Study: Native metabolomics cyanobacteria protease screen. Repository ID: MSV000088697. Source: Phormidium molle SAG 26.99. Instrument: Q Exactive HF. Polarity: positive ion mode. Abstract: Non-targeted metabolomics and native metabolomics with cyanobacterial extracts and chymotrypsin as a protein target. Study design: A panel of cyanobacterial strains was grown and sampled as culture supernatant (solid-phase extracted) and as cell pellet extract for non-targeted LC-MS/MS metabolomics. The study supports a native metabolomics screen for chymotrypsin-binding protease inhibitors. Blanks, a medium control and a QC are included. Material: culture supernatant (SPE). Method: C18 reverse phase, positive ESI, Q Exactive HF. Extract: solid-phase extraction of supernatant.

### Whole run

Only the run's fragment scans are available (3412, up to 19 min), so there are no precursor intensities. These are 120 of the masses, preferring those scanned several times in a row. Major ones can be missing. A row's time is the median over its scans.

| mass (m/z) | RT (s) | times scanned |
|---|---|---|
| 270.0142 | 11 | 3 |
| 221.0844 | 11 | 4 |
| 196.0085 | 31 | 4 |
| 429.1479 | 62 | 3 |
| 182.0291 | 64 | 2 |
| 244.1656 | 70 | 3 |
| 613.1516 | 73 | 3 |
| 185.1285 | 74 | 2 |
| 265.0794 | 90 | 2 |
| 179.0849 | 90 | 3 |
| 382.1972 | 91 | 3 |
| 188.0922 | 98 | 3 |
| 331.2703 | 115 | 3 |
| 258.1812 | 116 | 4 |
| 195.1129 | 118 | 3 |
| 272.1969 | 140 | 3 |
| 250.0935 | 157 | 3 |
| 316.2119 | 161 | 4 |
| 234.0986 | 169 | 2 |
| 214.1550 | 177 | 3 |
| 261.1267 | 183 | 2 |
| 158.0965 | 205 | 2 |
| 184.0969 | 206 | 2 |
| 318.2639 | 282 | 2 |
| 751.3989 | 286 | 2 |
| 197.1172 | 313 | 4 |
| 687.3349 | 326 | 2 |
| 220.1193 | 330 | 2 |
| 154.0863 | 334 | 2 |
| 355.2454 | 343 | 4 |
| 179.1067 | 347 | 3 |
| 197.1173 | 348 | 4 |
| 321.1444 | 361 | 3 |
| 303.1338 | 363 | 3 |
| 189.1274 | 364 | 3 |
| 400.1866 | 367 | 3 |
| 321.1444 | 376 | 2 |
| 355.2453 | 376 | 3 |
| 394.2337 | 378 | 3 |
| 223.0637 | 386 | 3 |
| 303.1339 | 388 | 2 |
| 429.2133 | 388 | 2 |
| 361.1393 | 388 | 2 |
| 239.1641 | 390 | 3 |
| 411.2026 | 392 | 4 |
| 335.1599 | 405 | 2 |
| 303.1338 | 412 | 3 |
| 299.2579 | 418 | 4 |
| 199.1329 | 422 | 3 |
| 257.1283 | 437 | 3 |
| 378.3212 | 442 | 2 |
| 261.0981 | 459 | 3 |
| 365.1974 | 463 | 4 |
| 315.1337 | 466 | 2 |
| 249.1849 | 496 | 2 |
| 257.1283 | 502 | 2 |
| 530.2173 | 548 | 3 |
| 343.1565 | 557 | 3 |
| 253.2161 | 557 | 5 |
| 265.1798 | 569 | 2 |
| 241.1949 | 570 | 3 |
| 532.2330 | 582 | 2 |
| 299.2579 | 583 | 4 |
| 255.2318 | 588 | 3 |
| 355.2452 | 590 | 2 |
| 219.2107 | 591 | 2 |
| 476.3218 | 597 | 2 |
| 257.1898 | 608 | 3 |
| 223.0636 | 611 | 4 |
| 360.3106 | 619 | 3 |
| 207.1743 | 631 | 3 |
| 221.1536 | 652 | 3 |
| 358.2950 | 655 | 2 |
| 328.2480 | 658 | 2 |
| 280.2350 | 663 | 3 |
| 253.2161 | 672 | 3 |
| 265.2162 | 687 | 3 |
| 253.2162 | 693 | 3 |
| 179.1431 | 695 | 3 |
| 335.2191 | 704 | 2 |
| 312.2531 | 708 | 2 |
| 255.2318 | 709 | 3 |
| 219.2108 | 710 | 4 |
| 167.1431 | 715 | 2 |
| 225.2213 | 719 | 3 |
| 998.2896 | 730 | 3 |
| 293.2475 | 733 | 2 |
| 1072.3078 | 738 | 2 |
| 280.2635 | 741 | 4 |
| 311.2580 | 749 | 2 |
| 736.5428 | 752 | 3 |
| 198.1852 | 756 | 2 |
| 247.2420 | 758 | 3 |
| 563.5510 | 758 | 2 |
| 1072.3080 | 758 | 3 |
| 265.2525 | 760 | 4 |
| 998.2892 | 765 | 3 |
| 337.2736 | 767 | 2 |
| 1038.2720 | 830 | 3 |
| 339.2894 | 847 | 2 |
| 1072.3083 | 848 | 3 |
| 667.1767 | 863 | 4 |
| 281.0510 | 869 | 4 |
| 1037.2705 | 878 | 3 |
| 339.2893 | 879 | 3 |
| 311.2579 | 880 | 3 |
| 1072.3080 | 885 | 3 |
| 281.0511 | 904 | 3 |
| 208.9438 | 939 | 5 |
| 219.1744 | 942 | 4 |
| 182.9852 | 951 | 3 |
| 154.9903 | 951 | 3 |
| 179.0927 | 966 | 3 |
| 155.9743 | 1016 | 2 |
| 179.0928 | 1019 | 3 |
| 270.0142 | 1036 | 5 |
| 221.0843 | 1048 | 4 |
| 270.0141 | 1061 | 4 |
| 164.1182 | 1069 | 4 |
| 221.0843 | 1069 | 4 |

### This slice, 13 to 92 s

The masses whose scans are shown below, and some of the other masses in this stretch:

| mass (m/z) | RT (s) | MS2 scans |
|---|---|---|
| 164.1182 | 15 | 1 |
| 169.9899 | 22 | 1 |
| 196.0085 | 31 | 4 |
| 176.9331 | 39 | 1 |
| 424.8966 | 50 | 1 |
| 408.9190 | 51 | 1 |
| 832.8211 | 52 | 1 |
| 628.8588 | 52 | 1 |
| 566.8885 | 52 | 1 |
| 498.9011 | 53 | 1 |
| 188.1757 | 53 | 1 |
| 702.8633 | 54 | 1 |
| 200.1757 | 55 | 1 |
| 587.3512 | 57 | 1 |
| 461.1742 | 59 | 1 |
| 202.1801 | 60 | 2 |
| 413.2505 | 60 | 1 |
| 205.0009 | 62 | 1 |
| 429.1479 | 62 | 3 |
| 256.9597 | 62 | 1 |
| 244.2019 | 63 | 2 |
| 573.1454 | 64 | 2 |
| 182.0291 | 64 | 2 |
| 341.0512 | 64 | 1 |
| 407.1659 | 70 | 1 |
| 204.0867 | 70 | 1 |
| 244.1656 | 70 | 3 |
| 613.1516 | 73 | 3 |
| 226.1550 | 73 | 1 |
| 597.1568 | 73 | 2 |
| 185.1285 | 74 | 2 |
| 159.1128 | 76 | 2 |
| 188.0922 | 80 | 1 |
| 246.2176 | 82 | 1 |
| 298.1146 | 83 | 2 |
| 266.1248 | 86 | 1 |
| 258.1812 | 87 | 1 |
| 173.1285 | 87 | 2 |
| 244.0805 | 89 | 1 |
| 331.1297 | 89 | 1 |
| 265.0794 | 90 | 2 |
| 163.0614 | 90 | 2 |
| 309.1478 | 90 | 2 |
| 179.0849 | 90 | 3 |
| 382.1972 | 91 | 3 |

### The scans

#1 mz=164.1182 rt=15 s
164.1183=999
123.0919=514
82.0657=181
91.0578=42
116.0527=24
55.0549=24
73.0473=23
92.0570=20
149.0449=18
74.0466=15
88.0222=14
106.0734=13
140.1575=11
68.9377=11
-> Composition C9H14N3+; not identified further. This scan alone may not settle the call. Confidence 0.98.
Assigned peaks: m/z 164.1183 precursor; m/z 123.0919 C7H11N2+ (C2H3N lost); m/z 82.0657 C5H8N+ (C4H6N2 lost); m/z 55.0549 C4H7+

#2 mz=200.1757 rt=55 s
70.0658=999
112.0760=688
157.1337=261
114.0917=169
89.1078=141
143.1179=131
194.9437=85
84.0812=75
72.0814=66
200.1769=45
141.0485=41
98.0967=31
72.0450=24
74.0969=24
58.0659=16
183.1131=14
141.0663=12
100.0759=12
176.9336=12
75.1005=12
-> Likely formula C10H21N3O ([M+H]+, ion C10H22N3O+). Confidence 0.72.
Assigned peaks: m/z 200.1769 precursor; m/z 157.1337 C8H17N2O+ (C2H5N lost); m/z 143.1179 C7H15N2O+ (C3H7N lost); m/z 114.0917 C6H12NO+ (C4H10N2 lost); m/z 112.0760 C6H10NO+ (C4H12N2 lost); m/z 89.1078 C4H13N2+; m/z 84.0812 C5H10N+; m/z 72.0814 C4H10N+; m/z 70.0658 C4H8N+

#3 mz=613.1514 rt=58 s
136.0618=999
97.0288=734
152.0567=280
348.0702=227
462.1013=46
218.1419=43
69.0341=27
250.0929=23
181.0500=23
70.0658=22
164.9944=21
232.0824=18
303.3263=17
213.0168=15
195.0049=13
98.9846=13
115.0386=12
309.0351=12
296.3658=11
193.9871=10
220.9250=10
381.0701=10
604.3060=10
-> Likely formula C20H25N10O11P ([M+H]+, ion C20H26N10O11P+). Confidence 0.97. Class: Purine nucleotides.
Assigned peaks: m/z 136.0618 C5H6N5+; m/z 97.0288 C5H5O2+
Ranked candidates for C20H25N10O11P [M+H]+: Nc1nc2c(ncn2C2OC(CO)C(OP(=O)(O)OCC3OC(n4cnc5c(N)ncnc54)C(O)C3O)C2O)c(=O)[nH]1 14%; Nc1nc2c(ncn2C2OC(CO)C(O)C2OP(=O)(O)OCC2OC(n3cnc4c(N)ncnc43)C(O)C2O)c(=O)[nH]1 10%; Nc1nc2c(ncn2C2OC(COP(=O)(O)OC3C(CO)OC(n4cnc5c(N)ncnc54)C3O)C(O)C2O)c(=O)[nH]1 8%; other 68%

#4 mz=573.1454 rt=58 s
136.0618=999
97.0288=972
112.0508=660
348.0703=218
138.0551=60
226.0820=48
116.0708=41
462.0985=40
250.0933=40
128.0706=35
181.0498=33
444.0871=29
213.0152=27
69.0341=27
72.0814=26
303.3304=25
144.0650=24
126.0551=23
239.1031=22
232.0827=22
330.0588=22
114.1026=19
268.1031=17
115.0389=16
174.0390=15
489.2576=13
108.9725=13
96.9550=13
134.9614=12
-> [M+H]+ of C19H25N8O11P; a weak lead is Nc1ccn(C2OC(CO)C(O)C2OP(=O)(O)OCC2OC(n3cnc4c(N)ncnc43)C(O)C2O)c(=O)n1 or something close to it. Confidence 0.53. Class: Pyrimidine nucleotides.
Assigned peaks: m/z 136.0618 C5H6N5+; m/z 116.0708 C5H10NO2+; m/z 112.0508 C4H6N3O+; m/z 97.0288 C5H5O2+

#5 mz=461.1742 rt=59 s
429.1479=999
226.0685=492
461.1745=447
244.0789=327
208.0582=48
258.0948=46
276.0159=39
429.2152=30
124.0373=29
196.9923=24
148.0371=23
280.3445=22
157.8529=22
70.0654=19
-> [M+Na]+ of C17H30N2O11; a weak lead is COC1OC(CO)C(OC2OC(CO)C(O)C(O)C2NC(C)=O)C(O)C1NC(C)=O or something close to it. Confidence 0.51. Class: Organooxygen compounds.
Assigned peaks: m/z 461.1745 precursor; m/z 429.1479 C16H26N2NaO10+ (CH4O lost); m/z 258.0948 C9H17NNaO6+; m/z 244.0789 C8H15NNaO6+; m/z 226.0685 C8H13NNaO5+; m/z 208.0582 C8H11NNaO4+
Ranked candidates for C17H30N2O11 [M+Na]+: COC1OC(CO)C(OC2OC(CO)C(O)C(O)C2NC(C)=O)C(O)C1NC(C)=O 14%; alpha-GalNpAc-(1->3)-GalpNAc-OMe, COC1OC(CO)C(O)C(OC2OC(CO)C(O)C(O)C2NC(C)=O)C1NC(C)=O 12%; COC1C(CO)OC(OC2C(CO)OC(O)C(NC(C)=O)C2O)C(NC(C)=O)C1O 3%; other 71%

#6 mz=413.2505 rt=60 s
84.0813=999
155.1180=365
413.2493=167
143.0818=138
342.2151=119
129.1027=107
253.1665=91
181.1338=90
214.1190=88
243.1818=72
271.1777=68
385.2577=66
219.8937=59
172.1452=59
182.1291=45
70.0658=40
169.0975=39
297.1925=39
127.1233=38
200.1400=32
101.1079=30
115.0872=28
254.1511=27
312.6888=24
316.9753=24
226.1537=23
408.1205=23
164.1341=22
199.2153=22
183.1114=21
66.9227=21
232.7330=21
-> Ion formula probably C18H33N6O5+. Confidence 0.56.
Assigned peaks: m/z 413.2493 precursor; m/z 385.2577 C17H33N6O4+ (CO lost); m/z 342.2151 C15H28N5O4+ (C3H5NO lost); m/z 271.1777 C12H23N4O3+; m/z 253.1665 C12H21N4O2+; m/z 243.1818 C11H23N4O2+; m/z 214.1190 C9H16N3O3+; m/z 182.1291 C9H16N3O+; m/z 181.1338 C10H17N2O+; m/z 172.1452 C8H18N3O+; m/z 155.1180 C8H15N2O+; m/z 143.0818 C6H11N2O2+; m/z 129.1027 C6H13N2O+; m/z 84.0813 C5H10N+; m/z 70.0658 C4H8N+

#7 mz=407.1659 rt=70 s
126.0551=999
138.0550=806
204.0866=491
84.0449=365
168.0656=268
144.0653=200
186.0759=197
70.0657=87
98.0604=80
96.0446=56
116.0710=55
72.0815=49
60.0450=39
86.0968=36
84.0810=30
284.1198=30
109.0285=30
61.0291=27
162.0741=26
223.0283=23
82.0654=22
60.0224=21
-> Tentatively NAGOS-2, CC(=O)NC1C(O)OC(CO)C(OC2OC(CO)C(O)C(O)C2NC(C)=O)C1O (C16H28N2O11, [M+H-H2O]+). Confidence 0.68. Class: Organooxygen compounds.
Assigned peaks: m/z 204.0866 C8H14NO5+; m/z 186.0759 C8H12NO4+; m/z 168.0656 C8H10NO3+; m/z 144.0653 C6H10NO3+; m/z 138.0550 C7H8NO2+; m/z 126.0551 C6H8NO2+; m/z 116.0710 C5H10NO2+; m/z 98.0604 C5H8NO+; m/z 96.0446 C5H6NO+; m/z 84.0449 C4H6NO+; m/z 72.0815 C4H10N+; m/z 70.0657 C4H8N+
Ranked candidates for C16H28N2O11 [M+H-H2O]+: NAGOS-2, CC(=O)NC1C(O)OC(CO)C(OC2OC(CO)C(O)C(O)C2NC(C)=O)C1O 68%; GlcpNAc-(1->3)-GalpNAc, CC(=O)NC1C(OC2C(O)C(CO)OC(O)C2NC(C)=O)OC(CO)C(O)C1O 7%; CC(=O)NC1C(O)OC(COC2OC(CO)C(O)C(O)C2NC(C)=O)C(O)C1O 3%; other 22%

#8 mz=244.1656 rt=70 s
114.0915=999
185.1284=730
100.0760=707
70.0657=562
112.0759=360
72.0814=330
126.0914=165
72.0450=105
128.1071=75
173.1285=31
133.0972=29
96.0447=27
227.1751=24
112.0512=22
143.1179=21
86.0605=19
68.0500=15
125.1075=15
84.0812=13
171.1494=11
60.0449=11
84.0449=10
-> Tentatively 3-acetamido-N-(4-acetamidobutyl)propanamide, CC(=O)NCCCCNC(=O)CCNC(C)=O (C11H21N3O3, [M+H]+). Confidence 0.57. Class: Carboxylic acids and derivatives.
Assigned peaks: m/z 185.1284 C9H17N2O2+ (C2H5NO lost); m/z 128.1071 C7H14NO+; m/z 126.0914 C7H12NO+; m/z 114.0915 C6H12NO+; m/z 112.0759 C6H10NO+; m/z 100.0760 C5H10NO+; m/z 72.0814 C4H10N+; m/z 72.0450 C3H6NO+; m/z 70.0657 C4H8N+
Ranked candidates for C11H21N3O3 [M+H]+: 3-acetamido-N-(4-acetamidobutyl)propanamide, CC(=O)NCCCCNC(=O)CCNC(C)=O 57%; other 43%

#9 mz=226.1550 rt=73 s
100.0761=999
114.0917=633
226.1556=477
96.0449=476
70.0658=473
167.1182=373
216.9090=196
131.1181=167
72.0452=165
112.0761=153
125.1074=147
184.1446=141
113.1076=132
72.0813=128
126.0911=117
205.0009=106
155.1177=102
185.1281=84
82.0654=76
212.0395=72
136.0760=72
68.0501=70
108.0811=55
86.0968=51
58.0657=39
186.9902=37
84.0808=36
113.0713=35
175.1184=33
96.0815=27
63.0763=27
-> Ion formula probably C11H20N3O2+. Confidence 0.56.
Assigned peaks: m/z 226.1556 precursor; m/z 185.1281 C9H17N2O2+ (C2H3N lost); m/z 184.1446 C9H18N3O+ (C2H2O lost); m/z 167.1182 C9H15N2O+ (C2H5NO lost); m/z 155.1177 C8H15N2O+ (C3H5NO lost); m/z 136.0760 C8H10NO+ (C3H10N2O lost); m/z 131.1181 C6H15N2O+ (C5H5NO lost); m/z 126.0911 C7H12NO+; m/z 125.1074 C7H13N2+; m/z 114.0917 C6H12NO+; m/z 113.1076 C6H13N2+; m/z 112.0761 C6H10NO+; m/z 108.0811 C7H10N+; m/z 100.0761 C5H10NO+; m/z 96.0449 C5H6NO+; m/z 86.0968 C5H12N+; m/z 82.0654 C5H8N+; m/z 72.0813 C4H10N+; m/z 72.0452 C3H6NO+; m/z 70.0658 C4H8N+; m/z 68.0501 C4H6N+

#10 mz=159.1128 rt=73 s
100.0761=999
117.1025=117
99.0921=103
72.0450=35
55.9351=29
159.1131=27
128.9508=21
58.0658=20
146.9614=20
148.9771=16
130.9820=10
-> [M+H]+ of C7H14N2O2, probably N-(3-acetamidopropyl)acetamide, CC(=O)NCCCNC(C)=O. Confidence 0.72. Class: Carboxylic acids and derivatives.
Assigned peaks: m/z 159.1131 precursor; m/z 117.1025 C5H13N2O+ (C2H2O lost); m/z 100.0761 C5H10NO+ (C2H5NO lost); m/z 99.0921 C5H11N2+ (C2H4O2 lost)
Ranked candidates for C7H14N2O2 [M+H]+: N-(3-acetamidopropyl)acetamide, CC(=O)NCCCNC(C)=O 72%; other 28%

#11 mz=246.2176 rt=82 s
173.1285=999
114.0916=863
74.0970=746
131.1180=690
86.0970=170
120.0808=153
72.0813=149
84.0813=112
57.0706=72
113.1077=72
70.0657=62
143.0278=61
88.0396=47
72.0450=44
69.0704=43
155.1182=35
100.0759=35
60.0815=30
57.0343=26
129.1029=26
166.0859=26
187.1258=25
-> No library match. Formula candidates: C12H28N3O2+, score 0.47. Low-mass fragments fit 173.1285 C8H17N2O2+, 131.1180 C6H15N2O+, 114.0916 C6H12NO+, 113.1077 C6H13N2+, 86.0970 C5H12N+, 84.0813 C5H10N+, 74.0970 C4H12N+, 72.0813 C4H10N+, 70.0657 C4H8N+. Possible markers: 86.0970 (leucine or isoleucine immonium).

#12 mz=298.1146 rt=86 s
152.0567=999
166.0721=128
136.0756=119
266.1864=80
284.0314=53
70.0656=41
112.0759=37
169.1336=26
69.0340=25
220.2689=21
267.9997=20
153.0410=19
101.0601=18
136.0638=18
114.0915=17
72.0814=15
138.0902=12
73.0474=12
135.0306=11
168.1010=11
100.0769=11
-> Composition C11H16N5O5+; not identified further. Confidence 1.00.
Assigned peaks: m/z 152.0567 C5H6N5O+; m/z 136.0756 C8H10NO+; m/z 70.0656 C4H8N+

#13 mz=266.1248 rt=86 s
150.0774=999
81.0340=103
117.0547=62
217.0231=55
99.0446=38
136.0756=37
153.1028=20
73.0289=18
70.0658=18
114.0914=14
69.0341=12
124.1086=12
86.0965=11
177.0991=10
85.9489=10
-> Likely formula C11H15N5O3 ([M+H]+, ion C11H16N5O3+). Confidence 0.94.
Assigned peaks: m/z 150.0774 C6H8N5+; m/z 117.0547 C5H9O3+; m/z 81.0340 C5H5O+
Ranked candidates for C11H15N5O3 [M+H]+: N6-Methyl-deoxyadenosine, CNc1ncnc2c1ncn2C1CC(O)C(CO)O1 22%; other 78%

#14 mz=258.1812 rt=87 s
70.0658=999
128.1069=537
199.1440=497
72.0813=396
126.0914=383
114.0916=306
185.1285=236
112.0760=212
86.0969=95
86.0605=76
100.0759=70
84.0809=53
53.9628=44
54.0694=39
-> Composition C12H24N3O3+; not identified further. Confidence 0.96.
Assigned peaks: m/z 199.1440 C10H19N2O2+ (C2H5NO lost); m/z 185.1285 C9H17N2O2+ (C3H7NO lost); m/z 128.1069 C7H14NO+; m/z 126.0914 C7H12NO+; m/z 114.0916 C6H12NO+; m/z 112.0760 C6H10NO+; m/z 100.0759 C5H10NO+; m/z 86.0969 C5H12N+; m/z 86.0605 C4H8NO+; m/z 84.0809 C5H10N+; m/z 72.0813 C4H10N+; m/z 70.0658 C4H8N+

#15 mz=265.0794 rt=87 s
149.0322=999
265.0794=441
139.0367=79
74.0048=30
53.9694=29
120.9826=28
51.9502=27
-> Tentatively Thymidine, Cc1cn(C2CC(O)C(CO)O2)c(=O)[nH]c1=O (C10H14N2O5, [M+Na]+). Confidence 0.55.
Assigned peaks: m/z 265.0794 precursor; m/z 149.0322 C5H6N2NaO2+; m/z 139.0367 C5H8NaO3+
Ranked candidates for C10H14N2O5 [M+Na]+: Thymidine, Cc1cn(C2CC(O)C(CO)O2)c(=O)[nH]c1=O 55%; other 45%

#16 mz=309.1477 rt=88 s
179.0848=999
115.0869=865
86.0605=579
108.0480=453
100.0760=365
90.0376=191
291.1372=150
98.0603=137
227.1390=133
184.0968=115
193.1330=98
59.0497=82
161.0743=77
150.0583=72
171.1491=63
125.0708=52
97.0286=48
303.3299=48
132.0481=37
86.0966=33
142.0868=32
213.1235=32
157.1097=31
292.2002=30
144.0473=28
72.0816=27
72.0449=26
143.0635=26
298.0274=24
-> Likely formula C12H24N2O5S ([M+H]+, ion C12H25N2O5S+). Confidence 0.98. Class: Carboxylic acids and derivatives.
Assigned peaks: m/z 291.1372 C12H23N2O4S+ (H2O lost); m/z 227.1390 C11H19N2O3+; m/z 184.0968 C9H14NO3+; m/z 179.0848 C6H15N2O2S+; m/z 171.1491 C9H19N2O+; m/z 161.0743 C6H13N2OS+; m/z 150.0583 C5H12NO2S+; m/z 125.0708 C6H9N2O+; m/z 115.0869 C5H11N2O+; m/z 108.0480 C3H10NOS+; m/z 100.0760 C5H10NO+; m/z 98.0603 C5H8NO+; m/z 97.0286 C5H5O2+; m/z 90.0376 C3H8NS+; m/z 86.0605 C4H8NO+; m/z 59.0497 C3H7O+

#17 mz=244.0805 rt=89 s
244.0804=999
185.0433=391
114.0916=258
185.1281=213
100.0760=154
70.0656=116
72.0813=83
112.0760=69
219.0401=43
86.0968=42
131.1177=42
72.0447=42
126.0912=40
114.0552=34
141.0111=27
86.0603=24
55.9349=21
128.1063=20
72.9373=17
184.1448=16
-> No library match. No confident formula. Low-mass fragments fit 126.0912 C7H12NO+, 114.0916 C6H12NO+, 114.0552 C5H8NO2+, 112.0760 C6H10NO+, 100.0760 C5H10NO+, 86.0968 C5H12N+, 86.0603 C4H8NO+, 72.0813 C4H10N+, 72.0447 C3H6NO+, 70.0656 C4H8N+. Possible markers: 70.0656 (proline immonium).

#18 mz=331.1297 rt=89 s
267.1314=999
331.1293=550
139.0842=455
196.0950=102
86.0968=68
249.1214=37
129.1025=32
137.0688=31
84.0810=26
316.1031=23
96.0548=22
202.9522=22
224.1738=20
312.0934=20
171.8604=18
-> Appears at about the same time as scan 16, and together they fit one molecule, C12H24N2O5S, as [M+H]+ there and [M+Na]+ here. So this ion is probably C12H24N2NaO5S+.
Assigned peaks: m/z 331.1293 precursor; m/z 267.1314 C11H20N2NaO4+ (CH4OS lost); m/z 196.0950 C8H15NNaO3+; m/z 139.0842 C5H12N2NaO+; m/z 86.0968 C5H12N+
Ranked candidates for C12H24N2O5S [M+Na]+: C[S+]([O-])CCNC(=O)CCNC(=O)C(O)C(C)(C)CO (in silico) 14%; other 86%

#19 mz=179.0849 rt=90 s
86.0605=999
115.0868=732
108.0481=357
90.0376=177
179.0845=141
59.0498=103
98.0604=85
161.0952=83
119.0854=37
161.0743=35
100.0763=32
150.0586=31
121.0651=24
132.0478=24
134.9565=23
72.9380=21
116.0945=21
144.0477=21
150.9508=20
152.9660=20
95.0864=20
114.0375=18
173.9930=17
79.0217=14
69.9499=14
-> Composition C6H15N2O2S+; not identified further. Confidence 1.00.
Assigned peaks: m/z 179.0845 precursor; m/z 115.0868 C5H11N2O+ (CH4OS lost); m/z 108.0481 C3H10NOS+ (C3H5NO lost); m/z 98.0604 C5H8NO+; m/z 90.0376 C3H8NS+ (C3H7NO2 lost); m/z 86.0605 C4H8NO+ (C2H7NOS lost); m/z 59.0498 C3H7O+

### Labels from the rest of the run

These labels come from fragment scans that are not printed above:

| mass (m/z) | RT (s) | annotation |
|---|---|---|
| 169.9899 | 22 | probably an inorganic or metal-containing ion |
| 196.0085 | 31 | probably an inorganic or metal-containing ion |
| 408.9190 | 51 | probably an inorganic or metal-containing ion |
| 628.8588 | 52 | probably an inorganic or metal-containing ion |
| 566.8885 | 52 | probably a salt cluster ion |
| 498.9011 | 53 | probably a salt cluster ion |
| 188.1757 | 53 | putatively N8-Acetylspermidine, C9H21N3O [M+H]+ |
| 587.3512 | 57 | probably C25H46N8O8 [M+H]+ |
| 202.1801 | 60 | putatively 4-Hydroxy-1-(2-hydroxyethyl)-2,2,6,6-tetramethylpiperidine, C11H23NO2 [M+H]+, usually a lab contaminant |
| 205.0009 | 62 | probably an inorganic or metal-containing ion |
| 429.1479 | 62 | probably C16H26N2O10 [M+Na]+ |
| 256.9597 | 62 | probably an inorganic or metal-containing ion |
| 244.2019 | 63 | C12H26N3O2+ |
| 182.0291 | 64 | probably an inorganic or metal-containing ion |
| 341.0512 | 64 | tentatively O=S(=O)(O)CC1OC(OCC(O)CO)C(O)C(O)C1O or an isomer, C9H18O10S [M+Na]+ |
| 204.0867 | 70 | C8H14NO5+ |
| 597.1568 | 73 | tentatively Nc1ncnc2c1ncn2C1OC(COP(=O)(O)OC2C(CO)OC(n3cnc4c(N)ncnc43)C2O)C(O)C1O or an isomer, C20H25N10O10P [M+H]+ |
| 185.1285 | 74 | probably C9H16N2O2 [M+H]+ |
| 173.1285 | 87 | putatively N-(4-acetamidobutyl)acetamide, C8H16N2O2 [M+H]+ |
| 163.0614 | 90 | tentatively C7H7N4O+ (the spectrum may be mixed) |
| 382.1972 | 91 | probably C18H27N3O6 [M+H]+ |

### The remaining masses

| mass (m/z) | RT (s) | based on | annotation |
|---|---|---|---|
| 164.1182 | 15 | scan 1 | probably C9H14N3+ |
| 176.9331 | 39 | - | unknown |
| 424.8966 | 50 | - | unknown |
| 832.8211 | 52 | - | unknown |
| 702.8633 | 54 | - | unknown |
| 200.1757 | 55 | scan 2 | probably C10H21N3O [M+H]+ |
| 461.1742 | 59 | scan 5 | tentatively COC1OC(CO)C(OC2OC(CO)C(O)C(O)C2NC(C)=O)C(O)C1NC(C)=O or an isomer, C17H30N2O11 [M+Na]+ |
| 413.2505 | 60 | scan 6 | tentatively C18H33N6O5+ |
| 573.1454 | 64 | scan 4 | tentatively Nc1ccn(C2OC(CO)C(O)C2OP(=O)(O)OCC2OC(n3cnc4c(N)ncnc43)C(O)C2O)c(=O)n1 or an isomer, C19H25N8O11P [M+H]+ |
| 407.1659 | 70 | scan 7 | tentatively NAGOS-2, C16H28N2O11 [M+H-H2O]+ |
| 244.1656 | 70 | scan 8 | tentatively 3-acetamido-N-(4-acetamidobutyl)propanamide, C11H21N3O3 [M+H]+ |
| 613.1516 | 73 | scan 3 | probably C20H25N10O11P [M+H]+ |
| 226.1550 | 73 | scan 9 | tentatively C11H20N3O2+ |
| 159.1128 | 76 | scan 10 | likely N-(3-acetamidopropyl)acetamide, C7H14N2O2 [M+H]+ |
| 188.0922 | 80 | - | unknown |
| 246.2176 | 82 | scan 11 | unknown |
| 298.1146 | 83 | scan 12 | C11H16N5O5+ |
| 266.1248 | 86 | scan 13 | probably C11H15N5O3 [M+H]+ |
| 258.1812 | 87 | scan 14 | C12H24N3O3+ |
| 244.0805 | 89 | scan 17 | unknown |
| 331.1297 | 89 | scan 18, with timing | probably [M+Na]+ of the molecule that gives 309.1478 (C12H24N2O5S) |
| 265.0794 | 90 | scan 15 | tentatively Thymidine, C10H14N2O5 [M+Na]+ |
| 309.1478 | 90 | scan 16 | probably C12H24N2O5S [M+H]+ |
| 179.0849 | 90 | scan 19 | C6H15N2O2S+ |

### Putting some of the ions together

- At 90 s, 2 masses probably come from one molecule, C12H24N2O5S: 309.1478 [M+H]+ and 331.1297 [M+Na]+.